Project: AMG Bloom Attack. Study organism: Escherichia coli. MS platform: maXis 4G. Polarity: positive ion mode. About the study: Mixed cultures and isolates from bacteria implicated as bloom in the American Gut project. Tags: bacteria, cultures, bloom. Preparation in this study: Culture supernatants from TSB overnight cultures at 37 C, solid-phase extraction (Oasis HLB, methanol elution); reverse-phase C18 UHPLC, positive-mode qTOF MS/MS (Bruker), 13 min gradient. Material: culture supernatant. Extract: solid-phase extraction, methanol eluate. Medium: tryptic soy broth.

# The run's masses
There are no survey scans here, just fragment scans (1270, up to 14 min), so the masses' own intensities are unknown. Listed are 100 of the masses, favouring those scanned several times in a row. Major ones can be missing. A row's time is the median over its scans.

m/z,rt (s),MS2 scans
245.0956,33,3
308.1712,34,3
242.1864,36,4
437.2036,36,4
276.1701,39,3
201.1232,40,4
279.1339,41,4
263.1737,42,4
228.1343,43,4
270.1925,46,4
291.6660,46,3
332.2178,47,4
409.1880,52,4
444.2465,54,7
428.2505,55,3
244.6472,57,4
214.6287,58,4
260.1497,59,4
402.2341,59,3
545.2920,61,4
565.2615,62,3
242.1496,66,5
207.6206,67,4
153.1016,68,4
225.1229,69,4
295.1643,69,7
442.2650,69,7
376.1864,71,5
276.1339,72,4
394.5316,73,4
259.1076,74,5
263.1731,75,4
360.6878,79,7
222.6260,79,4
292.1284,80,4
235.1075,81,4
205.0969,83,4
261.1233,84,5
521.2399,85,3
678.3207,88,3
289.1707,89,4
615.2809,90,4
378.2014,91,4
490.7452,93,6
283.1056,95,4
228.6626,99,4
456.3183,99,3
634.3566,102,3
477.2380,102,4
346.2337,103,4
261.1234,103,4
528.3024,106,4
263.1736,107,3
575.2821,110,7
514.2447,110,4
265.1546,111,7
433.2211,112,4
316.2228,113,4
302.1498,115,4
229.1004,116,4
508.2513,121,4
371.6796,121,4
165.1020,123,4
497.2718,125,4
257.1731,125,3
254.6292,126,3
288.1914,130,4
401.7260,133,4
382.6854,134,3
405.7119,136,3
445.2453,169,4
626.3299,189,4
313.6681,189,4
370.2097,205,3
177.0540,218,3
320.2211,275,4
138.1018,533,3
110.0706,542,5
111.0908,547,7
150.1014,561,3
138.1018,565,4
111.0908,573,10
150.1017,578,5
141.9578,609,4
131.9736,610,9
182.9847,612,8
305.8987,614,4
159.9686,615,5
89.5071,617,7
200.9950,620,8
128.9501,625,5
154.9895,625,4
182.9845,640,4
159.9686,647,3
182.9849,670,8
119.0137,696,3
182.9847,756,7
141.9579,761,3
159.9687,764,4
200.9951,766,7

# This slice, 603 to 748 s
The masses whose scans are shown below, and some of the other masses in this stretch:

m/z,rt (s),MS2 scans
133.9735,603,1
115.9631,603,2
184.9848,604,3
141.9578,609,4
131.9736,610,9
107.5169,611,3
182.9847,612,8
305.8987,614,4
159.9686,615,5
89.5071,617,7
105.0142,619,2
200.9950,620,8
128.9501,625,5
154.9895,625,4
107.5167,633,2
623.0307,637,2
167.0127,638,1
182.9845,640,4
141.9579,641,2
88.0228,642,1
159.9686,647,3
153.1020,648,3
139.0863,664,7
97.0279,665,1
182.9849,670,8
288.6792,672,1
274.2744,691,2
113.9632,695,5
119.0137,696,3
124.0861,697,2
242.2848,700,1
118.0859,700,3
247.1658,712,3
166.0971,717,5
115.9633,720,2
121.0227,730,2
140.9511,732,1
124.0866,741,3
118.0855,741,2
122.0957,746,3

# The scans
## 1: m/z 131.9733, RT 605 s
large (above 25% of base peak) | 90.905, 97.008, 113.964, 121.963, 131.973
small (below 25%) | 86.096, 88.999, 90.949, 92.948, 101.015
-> Reads as inorganic or metal-containing ion. This scan alone may not settle the call. Confidence 0.78.

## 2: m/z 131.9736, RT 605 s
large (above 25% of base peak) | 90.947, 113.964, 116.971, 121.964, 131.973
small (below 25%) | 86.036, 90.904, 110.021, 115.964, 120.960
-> Reads as inorganic or metal-containing ion. This scan alone may not settle the call. Confidence 0.78.

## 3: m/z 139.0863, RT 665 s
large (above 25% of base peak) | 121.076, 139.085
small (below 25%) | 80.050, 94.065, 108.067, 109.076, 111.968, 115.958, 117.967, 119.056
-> C7H11N2O+; most likely C7H10N2O as [M+H]+. No structure assigned. Confidence 0.96.
Peak assignments: 80.050: C5H6N+ loss of C2H5NO | 94.065: C6H8N+ loss of CH3NO | 109.076: C6H9N2+ loss of CH2O | 121.076: C7H9N2+ loss of H2O | 139.085: precursor

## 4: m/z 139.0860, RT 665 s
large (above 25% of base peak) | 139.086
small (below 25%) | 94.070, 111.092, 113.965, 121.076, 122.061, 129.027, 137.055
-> C7H11N2O+; most likely C7H10N2O as [M+H]+. No structure assigned. Confidence 0.92.
Peak assignments: 111.092: C6H11N2+ loss of CO | 121.076: C7H9N2+ loss of H2O | 122.061: C7H8NO+ loss of NH3 | 139.086: precursor
Possible structures for C7H10N2O [M+H]+ (probability): 3,4,5,6-tetrahydro-2H-cyclopenta[c]pyrazole-3a-carbaldehyde, O=CC12CCCC1=NNC2 (4%) | 2-ethanimidoyl-4-iminopent-2-enal, CC(=N)C=C(C=O)C(C)=N (3%) | NC1=CC(O)C2CC=CN12 (in silico) (3%) | not listed (90%)

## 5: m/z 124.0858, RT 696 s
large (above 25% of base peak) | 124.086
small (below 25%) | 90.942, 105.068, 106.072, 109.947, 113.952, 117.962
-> Ion formula probably C6H10N3+. This scan alone may not settle the call.

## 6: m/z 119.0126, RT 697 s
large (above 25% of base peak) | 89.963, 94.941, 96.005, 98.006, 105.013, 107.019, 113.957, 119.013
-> Reads as inorganic or metal-containing ion. This scan alone may not settle the call. Confidence 0.76.

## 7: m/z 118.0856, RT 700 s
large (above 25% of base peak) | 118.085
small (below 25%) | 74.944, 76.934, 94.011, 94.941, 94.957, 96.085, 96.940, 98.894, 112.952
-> The ion is C5H12NO2+. This scan alone may not settle the call.

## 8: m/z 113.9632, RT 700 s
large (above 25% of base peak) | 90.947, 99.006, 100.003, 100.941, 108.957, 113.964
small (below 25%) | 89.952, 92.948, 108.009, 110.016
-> Reads as inorganic or metal-containing ion. Confidence 0.80.

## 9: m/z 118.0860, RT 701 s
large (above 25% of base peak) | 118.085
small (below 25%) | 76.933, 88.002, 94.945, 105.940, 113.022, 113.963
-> Ion formula probably C5H12NO2+.

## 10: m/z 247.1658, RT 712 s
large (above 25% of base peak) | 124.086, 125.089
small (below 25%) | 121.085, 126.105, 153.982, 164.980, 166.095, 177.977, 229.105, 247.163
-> The ion is C12H19N6+. This scan alone may not settle the call. Confidence 0.96.
Peak assignments: 124.086: C6H10N3+

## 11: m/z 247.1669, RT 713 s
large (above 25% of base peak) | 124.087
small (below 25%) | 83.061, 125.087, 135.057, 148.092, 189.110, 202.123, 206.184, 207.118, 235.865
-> The ion is C12H19N6+. This scan alone may not settle the call. Confidence 0.97.
Peak assignments: 83.061: C4H7N2+ | 124.087: C6H10N3+

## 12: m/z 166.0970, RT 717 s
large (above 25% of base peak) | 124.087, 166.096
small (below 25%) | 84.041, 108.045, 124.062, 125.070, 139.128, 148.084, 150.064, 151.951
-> C8H12N3O+; most likely C8H11N3O as [M+H]+. No structure assigned. Confidence 0.87.
Peak assignments: 108.045: C6H6NO+ loss of C2H6N2 | 124.087: C6H10N3+ loss of C2H2O | 125.070: C6H9N2O+ loss of C2H3N | 166.096: precursor
Possible structures for C8H11N3O [M+H]+ (probability): CC(=O)Nc1ccc(C)c(N)n1 (in silico) (8%) | CC(=O)Nc1cc(C)cc(N)n1 (in silico) (4%) | CC(=O)Nc1nc(N)ccc1C (in silico) (3%) | not listed (85%)

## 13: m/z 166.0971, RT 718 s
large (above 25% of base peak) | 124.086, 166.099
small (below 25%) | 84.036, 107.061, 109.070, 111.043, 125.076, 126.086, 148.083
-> C8H12N3O+; most likely C8H11N3O as [M+H]+. No structure assigned. This scan alone may not settle the call. Confidence 0.92.
Peak assignments: 107.061: C6H7N2+ loss of C2H5NO | 124.086: C6H10N3+ loss of C2H2O | 166.099: precursor

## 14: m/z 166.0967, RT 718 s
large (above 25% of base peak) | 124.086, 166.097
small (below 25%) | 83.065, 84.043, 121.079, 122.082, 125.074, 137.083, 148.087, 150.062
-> C8H12N3O+; most likely C8H11N3O as [M+H]+. No structure assigned. Confidence 0.88.
Peak assignments: 84.043: C4H6NO+ loss of C4H6N2 | 124.086: C6H10N3+ loss of C2H2O | 148.087: C8H10N3+ loss of H2O | 166.097: precursor
Possible structures for C8H11N3O [M+H]+ (probability): CC(=O)Nc1ccc(C)c(N)n1 (in silico) (8%) | CC(=O)Nc1cc(C)cc(N)n1 (in silico) (4%) | CC(=O)Nc1nc(N)ccc1C (in silico) (3%) | not listed (85%)

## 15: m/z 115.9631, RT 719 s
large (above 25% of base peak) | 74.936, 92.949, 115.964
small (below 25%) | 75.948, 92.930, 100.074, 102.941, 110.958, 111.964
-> Reads as inorganic or metal-containing ion. Confidence 0.80.

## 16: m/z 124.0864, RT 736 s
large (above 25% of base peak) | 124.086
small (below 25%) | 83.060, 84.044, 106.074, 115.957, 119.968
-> Ion formula probably C6H10N3+.

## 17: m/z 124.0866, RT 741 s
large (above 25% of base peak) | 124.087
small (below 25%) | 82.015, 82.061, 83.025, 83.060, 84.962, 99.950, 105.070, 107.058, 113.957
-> The ion is C6H10N3+.

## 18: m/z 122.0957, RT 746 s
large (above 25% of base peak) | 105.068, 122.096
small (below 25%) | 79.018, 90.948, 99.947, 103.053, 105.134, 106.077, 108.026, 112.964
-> The ion is C8H12N+. This scan alone may not settle the call. Confidence 0.98.
Peak assignments: 105.068: C8H9+ loss of NH3 | 122.096: precursor

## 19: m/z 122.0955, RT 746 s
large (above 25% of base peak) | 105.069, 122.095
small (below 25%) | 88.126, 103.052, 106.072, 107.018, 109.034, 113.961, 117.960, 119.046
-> The ion is C8H12N+. Confidence 0.98. Class: Benzene and substituted derivatives. This scan alone may not settle the call.
Peak assignments: 105.069: C8H9+ loss of NH3 | 122.095: precursor

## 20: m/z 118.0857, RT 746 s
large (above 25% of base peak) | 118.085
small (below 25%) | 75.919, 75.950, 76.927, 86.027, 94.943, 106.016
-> Ion formula probably C5H12NO2+. This scan alone may not settle the call.

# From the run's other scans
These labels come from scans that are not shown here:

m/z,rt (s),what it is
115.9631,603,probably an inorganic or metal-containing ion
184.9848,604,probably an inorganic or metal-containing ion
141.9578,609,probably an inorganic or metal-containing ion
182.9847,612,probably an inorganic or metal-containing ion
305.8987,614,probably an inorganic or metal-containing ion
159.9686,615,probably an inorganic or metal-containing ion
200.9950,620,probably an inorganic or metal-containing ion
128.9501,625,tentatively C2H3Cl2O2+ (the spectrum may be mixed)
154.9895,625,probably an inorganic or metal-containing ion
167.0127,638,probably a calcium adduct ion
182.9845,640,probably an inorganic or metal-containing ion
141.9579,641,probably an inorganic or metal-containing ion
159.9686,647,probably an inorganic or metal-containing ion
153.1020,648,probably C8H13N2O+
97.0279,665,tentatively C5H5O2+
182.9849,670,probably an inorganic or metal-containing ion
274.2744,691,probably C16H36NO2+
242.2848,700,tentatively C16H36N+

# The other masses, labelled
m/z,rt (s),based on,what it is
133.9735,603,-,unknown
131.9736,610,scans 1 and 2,probably an inorganic or metal-containing ion
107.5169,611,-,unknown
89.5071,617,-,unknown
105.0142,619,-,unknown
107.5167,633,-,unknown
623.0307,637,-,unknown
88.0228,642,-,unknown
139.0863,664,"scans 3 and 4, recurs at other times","probably C7H10N2O [M+H]+ (perhaps background, or a peak's tail)"
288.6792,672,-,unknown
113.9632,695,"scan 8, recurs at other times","probably an inorganic or metal-containing ion (perhaps background, or a peak's tail)"
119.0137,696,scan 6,probably an inorganic or metal-containing ion
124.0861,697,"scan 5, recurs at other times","tentatively C6H10N3+ (perhaps background, or a peak's tail)"
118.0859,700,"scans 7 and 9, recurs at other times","probably C5H12NO2+ (perhaps background, or a peak's tail)"
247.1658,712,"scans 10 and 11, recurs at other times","probably C12H19N6+ (perhaps background, or a peak's tail)"
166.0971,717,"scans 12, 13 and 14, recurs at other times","probably C8H11N3O [M+H]+ (perhaps background, or a peak's tail)"
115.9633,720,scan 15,probably an inorganic or metal-containing ion
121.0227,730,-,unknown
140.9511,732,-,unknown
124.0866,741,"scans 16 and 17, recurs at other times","tentatively C6H10N3+ (perhaps background, or a peak's tail)"
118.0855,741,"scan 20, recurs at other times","tentatively C5H12NO2+ (perhaps background, or a peak's tail)"
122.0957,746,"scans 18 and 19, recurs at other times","probably C8H12N+ (perhaps background, or a peak's tail)"